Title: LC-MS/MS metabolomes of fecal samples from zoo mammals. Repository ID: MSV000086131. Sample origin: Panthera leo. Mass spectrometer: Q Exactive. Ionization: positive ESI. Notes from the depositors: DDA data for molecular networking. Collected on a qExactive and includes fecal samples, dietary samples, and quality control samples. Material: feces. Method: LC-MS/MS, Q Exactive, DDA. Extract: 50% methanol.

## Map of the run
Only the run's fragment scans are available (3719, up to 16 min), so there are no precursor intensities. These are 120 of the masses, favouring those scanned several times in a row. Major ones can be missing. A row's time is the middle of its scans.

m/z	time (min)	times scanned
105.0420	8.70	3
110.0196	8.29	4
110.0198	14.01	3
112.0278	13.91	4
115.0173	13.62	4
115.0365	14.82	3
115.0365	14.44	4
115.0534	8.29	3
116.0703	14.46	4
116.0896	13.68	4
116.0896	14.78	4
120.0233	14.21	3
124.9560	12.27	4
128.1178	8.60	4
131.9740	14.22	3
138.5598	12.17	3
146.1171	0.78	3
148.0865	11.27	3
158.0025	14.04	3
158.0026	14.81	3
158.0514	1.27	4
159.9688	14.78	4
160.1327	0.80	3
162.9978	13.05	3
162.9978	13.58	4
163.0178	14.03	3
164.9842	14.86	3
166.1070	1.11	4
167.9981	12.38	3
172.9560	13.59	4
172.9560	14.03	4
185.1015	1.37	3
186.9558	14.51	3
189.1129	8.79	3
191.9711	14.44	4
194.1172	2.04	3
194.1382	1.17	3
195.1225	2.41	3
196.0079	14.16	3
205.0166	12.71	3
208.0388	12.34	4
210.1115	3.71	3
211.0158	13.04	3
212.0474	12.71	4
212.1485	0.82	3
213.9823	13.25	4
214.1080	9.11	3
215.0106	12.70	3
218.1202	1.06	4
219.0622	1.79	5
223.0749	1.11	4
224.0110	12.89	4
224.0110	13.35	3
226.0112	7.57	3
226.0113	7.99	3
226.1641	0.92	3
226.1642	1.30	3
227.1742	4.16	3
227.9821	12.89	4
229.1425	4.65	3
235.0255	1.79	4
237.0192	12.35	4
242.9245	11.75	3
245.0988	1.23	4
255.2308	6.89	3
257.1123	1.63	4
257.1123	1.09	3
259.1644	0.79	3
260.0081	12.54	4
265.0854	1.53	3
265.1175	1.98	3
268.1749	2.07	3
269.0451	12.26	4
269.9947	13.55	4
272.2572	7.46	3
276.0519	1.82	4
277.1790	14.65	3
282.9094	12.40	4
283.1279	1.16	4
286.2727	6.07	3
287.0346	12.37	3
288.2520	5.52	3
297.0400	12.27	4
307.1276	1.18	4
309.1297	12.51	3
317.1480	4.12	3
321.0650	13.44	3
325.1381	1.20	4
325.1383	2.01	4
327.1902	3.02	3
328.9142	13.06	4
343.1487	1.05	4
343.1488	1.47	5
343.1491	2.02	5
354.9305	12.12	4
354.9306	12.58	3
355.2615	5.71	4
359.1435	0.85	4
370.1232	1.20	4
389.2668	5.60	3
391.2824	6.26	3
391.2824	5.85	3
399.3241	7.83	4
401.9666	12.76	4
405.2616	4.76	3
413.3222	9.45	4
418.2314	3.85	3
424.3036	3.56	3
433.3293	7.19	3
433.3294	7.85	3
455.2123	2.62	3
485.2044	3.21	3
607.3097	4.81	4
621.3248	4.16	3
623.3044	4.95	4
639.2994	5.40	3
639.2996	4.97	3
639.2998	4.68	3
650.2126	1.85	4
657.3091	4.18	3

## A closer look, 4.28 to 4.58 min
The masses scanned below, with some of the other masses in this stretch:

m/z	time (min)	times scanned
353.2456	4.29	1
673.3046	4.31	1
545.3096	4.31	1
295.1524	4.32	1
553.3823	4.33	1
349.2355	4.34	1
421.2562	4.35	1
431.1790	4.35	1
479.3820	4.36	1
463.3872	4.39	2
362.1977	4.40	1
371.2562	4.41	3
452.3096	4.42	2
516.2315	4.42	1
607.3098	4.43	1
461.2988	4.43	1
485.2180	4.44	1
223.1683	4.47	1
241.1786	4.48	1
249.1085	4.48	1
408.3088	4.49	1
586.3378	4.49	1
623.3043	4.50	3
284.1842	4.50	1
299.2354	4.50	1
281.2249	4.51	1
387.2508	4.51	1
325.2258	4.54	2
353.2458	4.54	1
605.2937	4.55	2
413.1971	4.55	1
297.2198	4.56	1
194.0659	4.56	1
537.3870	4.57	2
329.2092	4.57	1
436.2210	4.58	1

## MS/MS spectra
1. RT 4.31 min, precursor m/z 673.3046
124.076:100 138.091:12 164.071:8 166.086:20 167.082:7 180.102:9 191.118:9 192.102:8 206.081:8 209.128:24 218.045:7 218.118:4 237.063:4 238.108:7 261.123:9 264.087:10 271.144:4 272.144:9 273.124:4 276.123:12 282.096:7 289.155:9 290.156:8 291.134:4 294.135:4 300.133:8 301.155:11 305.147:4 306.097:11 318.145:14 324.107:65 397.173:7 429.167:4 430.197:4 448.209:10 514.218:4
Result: Fragments with one fitting formula: 166.086 C9H12NO2+, 138.091 C8H12NO+, 124.076 C7H10NO+. No confident formula. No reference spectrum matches.

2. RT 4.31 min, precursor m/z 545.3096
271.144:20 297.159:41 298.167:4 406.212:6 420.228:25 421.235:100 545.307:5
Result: Candidate ion formulas, none certain: C32H41N4O4+ 0.20. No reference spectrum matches.

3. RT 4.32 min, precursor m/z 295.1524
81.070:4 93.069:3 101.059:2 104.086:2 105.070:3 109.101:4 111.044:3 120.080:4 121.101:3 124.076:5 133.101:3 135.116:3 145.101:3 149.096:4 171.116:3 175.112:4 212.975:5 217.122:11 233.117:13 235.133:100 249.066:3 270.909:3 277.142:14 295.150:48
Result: Ion C16H23O5+, likely [M+H]+ of C16H22O5; structure open. Estimated probability 0.79.
Structure candidates for C16H22O5 [M+H]+, most likely first:
CC(=O)OC1(C)CCC2C(C)C(=O)OC2C2=C(C)OCC21 (0.09)
CC(=O)OC1C(O)CC2=CC(O)=C(C(C)=O)CC2(C)C1C (0.07)
something else (0.84)
Annotated peaks:
149.096: C10H13O+ (C6H10O4 lost)
217.122: C14H17O2+ (C2H6O3 lost)
233.117: C14H17O3+ (C2H6O2 lost)
235.133: C14H19O3+ (C2H4O2 lost)
277.142: C16H21O4+ (H2O lost)

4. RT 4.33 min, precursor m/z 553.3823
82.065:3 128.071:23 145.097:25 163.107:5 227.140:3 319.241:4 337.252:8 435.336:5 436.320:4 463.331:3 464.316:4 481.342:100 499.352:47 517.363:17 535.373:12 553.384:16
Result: Ion C30H53N2O7+, likely [M+H]+ of C30H52N2O7; structure open. Estimated probability 0.91. Class: Steroids and steroid derivatives.
Structure candidates for C30H52N2O7 [M+H]+, most likely first:
CC(CCC(=O)NC(CCC(O)CN)C(=O)O)C1CCC2C3C(O)CC4CC(O)CCC4(C)C3CC(O)C12C (in silico) (0.15)
CC(CCC(=O)NC(CC(O)CCN)C(=O)O)C1CCC2C3C(O)CC4CC(O)CCC4(C)C3CC(O)C12C (in silico) (0.03)
CC(CCC(=O)NC(C(=O)O)C(O)CCCN)C1CCC2C3C(O)CC4CC(O)CCC4(C)C3CC(O)C12C (in silico) (0.03)
something else (0.79)
Annotated peaks:
128.071: C6H10NO2+
145.097: C6H13N2O2+
163.107: C6H15N2O3+
435.336: C29H43N2O+
464.316: C30H42NO3+
481.342: C30H45N2O3+
499.352: C30H47N2O4+ (3 H2O lost)
517.363: C30H49N2O5+ (2 H2O lost)
535.373: C30H51N2O6+ (H2O lost)
553.384: C30H53N2O7+ precursor

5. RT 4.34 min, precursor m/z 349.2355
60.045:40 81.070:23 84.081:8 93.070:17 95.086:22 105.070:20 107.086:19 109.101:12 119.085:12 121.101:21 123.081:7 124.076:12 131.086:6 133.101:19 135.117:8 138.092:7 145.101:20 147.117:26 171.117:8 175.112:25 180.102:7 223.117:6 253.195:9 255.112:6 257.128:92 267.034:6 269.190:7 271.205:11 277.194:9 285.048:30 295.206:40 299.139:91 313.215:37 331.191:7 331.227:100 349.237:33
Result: Ion C21H33O4+, likely [M+H]+ of C21H32O4; structure open. Estimated probability 0.90. Class: Steroids and steroid derivatives.
Structure candidates for C21H32O4 [M+H]+, most likely first:
CC(=O)C1(O)CCC2C3CCC4CC(O)CCC4(C)C3C(=O)CC21C (0.34)
Alfadolone, CC12CC(=O)C3C(CCC4CC(O)CCC43C)C1CCC2C(=O)CO (0.33)
CC12CCC(O)CC1CCC1C2C(=O)CC2(C)C1CCC(=O)C2(C)O (0.06)
something else (0.27)
Annotated peaks:
81.070: C6H9+
93.070: C7H9+
95.086: C7H11+
105.070: C8H9+
107.086: C8H11+
109.101: C8H13+
119.085: C9H11+
121.101: C9H13+
123.081: C8H11O+
131.086: C10H11+
133.101: C10H13+
135.117: C10H15+
145.101: C11H13+
147.117: C11H15+
171.117: C13H15+ (C8H18O4 lost)
175.112: C12H15O+ (C9H18O3 lost)
253.195: C19H25+
269.190: C19H25O+
271.205: C19H27O+ (C2H6O3 lost)
295.206: C21H27O+ (3 H2O lost)
313.215: C21H29O2+ (2 H2O lost)
331.227: C21H31O3+ (H2O lost)
349.237: C21H33O4+ precursor

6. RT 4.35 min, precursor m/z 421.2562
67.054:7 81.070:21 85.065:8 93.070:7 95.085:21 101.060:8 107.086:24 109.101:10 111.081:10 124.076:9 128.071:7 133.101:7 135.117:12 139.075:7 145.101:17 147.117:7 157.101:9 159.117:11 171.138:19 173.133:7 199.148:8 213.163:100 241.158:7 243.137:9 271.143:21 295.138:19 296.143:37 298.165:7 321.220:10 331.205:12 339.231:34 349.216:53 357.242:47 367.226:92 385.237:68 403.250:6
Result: Composition C24H37O6+; not identified further. Estimated probability 0.98. Class: Steroids and steroid derivatives.
Annotated peaks:
67.054: C5H7+
81.070: C6H9+
85.065: C5H9O+
93.070: C7H9+
95.085: C7H11+
101.060: C5H9O2+
107.086: C8H11+
109.101: C8H13+
111.081: C7H11O+
133.101: C10H13+
135.117: C10H15+
139.075: C8H11O2+
145.101: C11H13+
147.117: C11H15+
157.101: C12H13+
159.117: C12H15+
171.138: C10H19O2+
173.133: C13H17+
199.148: C15H19+
213.163: C16H21+
241.158: C17H21O+ (C7H16O5 lost)
321.220: C23H29O+
331.205: C24H27O+
339.231: C23H31O2+
349.216: C24H29O2+
357.242: C23H33O3+ (CH2O2 + H2O lost)
367.226: C24H31O3+ (3 H2O lost)
385.237: C24H33O4+ (2 H2O lost)

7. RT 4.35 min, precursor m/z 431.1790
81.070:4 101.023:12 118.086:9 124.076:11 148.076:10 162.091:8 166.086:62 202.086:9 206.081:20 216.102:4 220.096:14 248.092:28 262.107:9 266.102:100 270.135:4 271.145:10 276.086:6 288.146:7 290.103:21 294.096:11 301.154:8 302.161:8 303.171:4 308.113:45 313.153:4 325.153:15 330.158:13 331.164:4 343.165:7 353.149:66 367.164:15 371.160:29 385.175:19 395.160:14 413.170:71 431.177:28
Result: Composition C22H27N2O7+; not identified further. Estimated probability 0.99.
Annotated peaks:
101.023: C4H5O3+
118.086: C5H12NO2+
124.076: C7H10NO+
148.076: C9H10NO+
162.091: C10H12NO+
166.086: C9H12NO2+
202.086: C12H12NO2+
206.081: C11H12NO3+
220.096: C12H14NO3+
248.092: C13H14NO4+ (C9H13NO3 lost)
262.107: C14H16NO4+ (C8H11NO3 lost)
266.102: C13H16NO5+ (C9H11NO2 lost)
271.145: C16H19N2O2+ (C6H8O5 lost)
276.086: C14H14NO5+ (C8H13NO2 lost)
290.103: C15H16NO5+ (C7H11NO2 lost)
301.154: C17H21N2O3+ (C5H6O4 lost)
308.113: C15H18NO6+ (C7H9NO lost)
325.153: C16H23NO6+•
330.158: C18H22N2O4+•
343.165: C19H23N2O4+ (C3H4O3 lost)
353.149: C20H21N2O4+ (C2H6O3 lost)
367.164: C18H25NO7+•
371.160: C20H23N2O5+ (C2H4O2 lost)
385.175: C21H25N2O5+ (CH2O2 lost)
395.160: C22H23N2O5+ (2 H2O lost)
413.170: C22H25N2O6+ (H2O lost)
431.177: C22H27N2O7+ precursor

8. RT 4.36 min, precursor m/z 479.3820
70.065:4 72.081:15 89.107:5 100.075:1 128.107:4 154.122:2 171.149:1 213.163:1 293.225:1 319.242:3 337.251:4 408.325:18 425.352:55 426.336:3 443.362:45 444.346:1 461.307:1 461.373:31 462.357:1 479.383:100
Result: C28H50N2O4, [M+H]+: Putrescine-CA or an isomer (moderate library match). CC(CCC(=O)NCCCCN)C1CCC2C3C(O)CC4CC(O)CCC4(C)C3CC(O)C12C.
Annotated peaks:
72.081: C4H10N+
89.107: C4H13N2+
100.075: C5H10NO+
128.107: C7H14NO+
154.122: C9H16NO+
171.149: C9H19N2O+
213.163: C16H21+
408.325: C28H42NO+
425.352: C28H45N2O+ (3 H2O lost)
426.336: C28H44NO2+ (2 H2O + NH3 lost)
443.362: C28H47N2O2+ (2 H2O lost)
444.346: C28H46NO3+ (H2O + NH3 lost)
461.373: C28H49N2O3+ (H2O lost)
462.357: C28H48NO4+ (NH3 lost)
479.383: C28H51N2O4+ precursor

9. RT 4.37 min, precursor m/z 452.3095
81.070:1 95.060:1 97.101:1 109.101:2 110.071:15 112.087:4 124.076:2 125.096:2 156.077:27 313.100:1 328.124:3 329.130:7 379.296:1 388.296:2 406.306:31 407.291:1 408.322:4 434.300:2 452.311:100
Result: Ion C24H42N3O5+, likely [M+H]+ of C24H41N3O5; structure open. Estimated probability 0.91. Class: Carboxylic acids and derivatives.
Structure candidates for C24H41N3O5 [M+H]+, most likely first:
O=C(O)CCCCCCCCCCCCCCCCC(=O)NC(Cc1cnc[nH]1)C(=O)O (in silico) (0.12)
O=C(CCCCCCCC1OC1CCCCCCCCO)NC(Cc1cnc[nH]1)C(=O)O (in silico) (0.04)
something else (0.84)
Annotated peaks:
95.060: C5H7N2+
97.101: C7H13+
109.101: C8H13+
110.071: C5H8N3+
112.087: C5H10N3+
124.076: C7H10NO+
125.096: C8H13O+
156.077: C6H10N3O2+
388.296: C23H38N3O2+ (CH2O2 + H2O lost)
406.306: C23H40N3O3+ (CH2O2 lost)
408.322: C23H42N3O3+ (CO2 lost)
434.300: C24H40N3O4+ (H2O lost)
452.311: C24H42N3O5+ precursor

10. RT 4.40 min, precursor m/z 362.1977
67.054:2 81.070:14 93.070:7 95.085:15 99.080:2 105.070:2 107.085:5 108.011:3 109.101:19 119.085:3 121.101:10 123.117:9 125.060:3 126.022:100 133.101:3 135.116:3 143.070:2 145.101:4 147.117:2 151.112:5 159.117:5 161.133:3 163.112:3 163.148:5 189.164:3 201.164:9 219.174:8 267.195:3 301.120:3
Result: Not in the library, but it fragments like FA 14:1 amide of taurine offset by +27.9949 = +CO. Ion C17H32NO5S+, neutral C17H31NO5S. The link is tentative.
Annotated peaks:
81.070: C6H9+
93.070: C7H9+
95.085: C7H11+
107.085: C8H11+
108.011: C2H6NO2S+
109.101: C8H13+
121.101: C9H13+
123.117: C9H15+
125.060: C7H9O2+
126.022: C2H8NO3S+
135.116: C10H15+
151.112: C10H15O+
163.112: C11H15O+
219.174: C15H23O+

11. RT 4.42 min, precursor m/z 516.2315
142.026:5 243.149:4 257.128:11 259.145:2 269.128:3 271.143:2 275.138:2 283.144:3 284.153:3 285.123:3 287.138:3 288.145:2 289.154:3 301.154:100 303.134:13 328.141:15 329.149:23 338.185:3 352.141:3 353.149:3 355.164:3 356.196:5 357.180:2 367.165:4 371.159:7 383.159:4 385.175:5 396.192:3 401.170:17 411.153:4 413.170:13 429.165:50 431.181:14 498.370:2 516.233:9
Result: Candidate ion formulas, none certain: C26H34N3O8+ 0.42. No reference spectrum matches.

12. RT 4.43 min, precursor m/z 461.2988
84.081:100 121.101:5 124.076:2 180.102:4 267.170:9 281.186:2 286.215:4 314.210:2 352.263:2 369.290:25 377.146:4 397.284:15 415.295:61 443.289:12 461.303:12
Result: C26H41N2O5+ fits the precursor's mass; [M+H]+ of C26H40N2O5. Structure not assigned.
Annotated peaks:
84.081: C5H10N+
121.101: C9H13+
267.170: C14H23N2O3+ (C12H18O2 lost)
286.215: C19H28NO+ (C7H13NO4 lost)
369.290: C24H37N2O+ (C2H4O4 lost)
397.284: C25H37N2O2+ (CH2O2 + H2O lost)
415.295: C25H39N2O3+ (CH2O2 lost)
443.289: C26H39N2O4+ (H2O lost)
461.303: C26H41N2O5+ precursor

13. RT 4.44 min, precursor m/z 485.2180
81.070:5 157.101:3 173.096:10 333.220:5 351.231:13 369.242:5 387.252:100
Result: Ion C24H37O8S+, likely [M+H]+ of C24H36O8S; structure open. Estimated probability 0.81.
Annotated peaks:
81.070: C6H9+
173.096: C12H13O+
387.252: C24H35O4+ (H2O4S lost)

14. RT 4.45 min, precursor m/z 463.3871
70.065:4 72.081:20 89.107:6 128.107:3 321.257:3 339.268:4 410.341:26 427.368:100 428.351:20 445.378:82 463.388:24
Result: Ion C28H51N2O3+, likely [M+H]+ of C28H50N2O3; structure open. Estimated probability 0.98. Class: Steroids and steroid derivatives.
Annotated peaks:
72.081: C4H10N+
89.107: C4H13N2+
410.341: C28H44NO+ (2 H2O + NH3 lost)
427.368: C28H47N2O+ (2 H2O lost)
428.351: C28H46NO2+ (H2O + NH3 lost)
445.378: C28H49N2O2+ (H2O lost)
463.388: C28H51N2O3+ precursor

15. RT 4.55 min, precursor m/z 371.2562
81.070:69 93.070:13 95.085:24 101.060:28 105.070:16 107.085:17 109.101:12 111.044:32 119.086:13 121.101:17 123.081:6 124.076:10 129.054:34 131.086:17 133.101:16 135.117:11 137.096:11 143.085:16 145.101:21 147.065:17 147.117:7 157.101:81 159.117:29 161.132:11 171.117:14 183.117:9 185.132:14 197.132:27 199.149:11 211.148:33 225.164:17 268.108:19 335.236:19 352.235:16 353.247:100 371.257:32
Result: Composition C24H35O3+; not identified further. Estimated probability 0.99. Class: Steroids and steroid derivatives.
Annotated peaks:
81.070: C6H9+
93.070: C7H9+
95.085: C7H11+
101.060: C5H9O2+
105.070: C8H9+
107.085: C8H11+
109.101: C8H13+
111.044: C6H7O2+
119.086: C9H11+
121.101: C9H13+
123.081: C8H11O+
129.054: C6H9O3+
131.086: C10H11+
133.101: C10H13+
135.117: C10H15+
137.096: C9H13O+
143.085: C11H11+
145.101: C11H13+
147.117: C11H15+
157.101: C12H13+
159.117: C12H15+
161.132: C12H17+
171.117: C13H15+
183.117: C14H15+ (C10H20O3 lost)
185.132: C14H17+ (C10H18O3 lost)
197.132: C15H17+ (C9H18O3 lost)
199.149: C15H19+ (C9H16O3 lost)
211.148: C16H19+ (C8H16O3 lost)
225.164: C17H21+ (C7H14O3 lost)
335.236: C24H31O+ (2 H2O lost)
353.247: C24H33O2+ (H2O lost)
371.257: C24H35O3+ precursor

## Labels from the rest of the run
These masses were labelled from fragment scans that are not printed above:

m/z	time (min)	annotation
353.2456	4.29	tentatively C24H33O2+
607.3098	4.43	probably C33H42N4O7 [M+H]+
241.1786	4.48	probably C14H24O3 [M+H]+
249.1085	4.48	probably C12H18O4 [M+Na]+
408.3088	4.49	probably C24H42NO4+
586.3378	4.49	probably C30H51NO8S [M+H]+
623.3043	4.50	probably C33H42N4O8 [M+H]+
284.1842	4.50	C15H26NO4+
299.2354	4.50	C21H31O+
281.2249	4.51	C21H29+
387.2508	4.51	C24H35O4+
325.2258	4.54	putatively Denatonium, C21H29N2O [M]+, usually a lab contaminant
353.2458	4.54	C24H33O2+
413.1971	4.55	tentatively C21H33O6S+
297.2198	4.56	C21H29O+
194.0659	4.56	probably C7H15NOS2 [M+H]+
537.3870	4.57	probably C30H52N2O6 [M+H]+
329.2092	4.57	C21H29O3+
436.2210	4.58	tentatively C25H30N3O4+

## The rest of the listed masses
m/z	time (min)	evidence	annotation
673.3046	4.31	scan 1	no label
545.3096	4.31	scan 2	no label
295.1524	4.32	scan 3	probably C16H22O5 [M+H]+
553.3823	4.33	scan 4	probably C30H52N2O7 [M+H]+
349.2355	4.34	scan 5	probably C21H32O4 [M+H]+
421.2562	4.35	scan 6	C24H37O6+
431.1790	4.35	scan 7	C22H27N2O7+
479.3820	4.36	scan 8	tentatively Putrescine-CA or an isomer, C28H50N2O4 [M+H]+
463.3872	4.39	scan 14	probably C28H50N2O3 [M+H]+
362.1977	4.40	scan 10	C17H32NO5S+
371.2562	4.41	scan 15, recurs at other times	C24H35O3+ (perhaps background, or a peak's tail)
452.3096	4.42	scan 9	probably C24H41N3O5 [M+H]+
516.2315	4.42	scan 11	no label
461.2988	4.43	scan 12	probably C26H40N2O5 [M+H]+
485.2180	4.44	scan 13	probably C24H36O8S [M+H]+
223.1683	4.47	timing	probably [M+H-H2O]+ of the molecule that gives 241.1786 (C14H24O3)
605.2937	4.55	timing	probably [M+H-H2O]+ of the molecule that gives 623.3043 (C33H42N4O8)

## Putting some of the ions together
- At 4.48 min, 2 masses probably come from one molecule, C14H24O3: 241.1786 [M+H]+ and 223.1683 [M+H-H2O]+.
- At 4.50 min, 2 masses probably come from one molecule, C33H42N4O8: 623.3043 [M+H]+ and 605.2937 [M+H-H2O]+.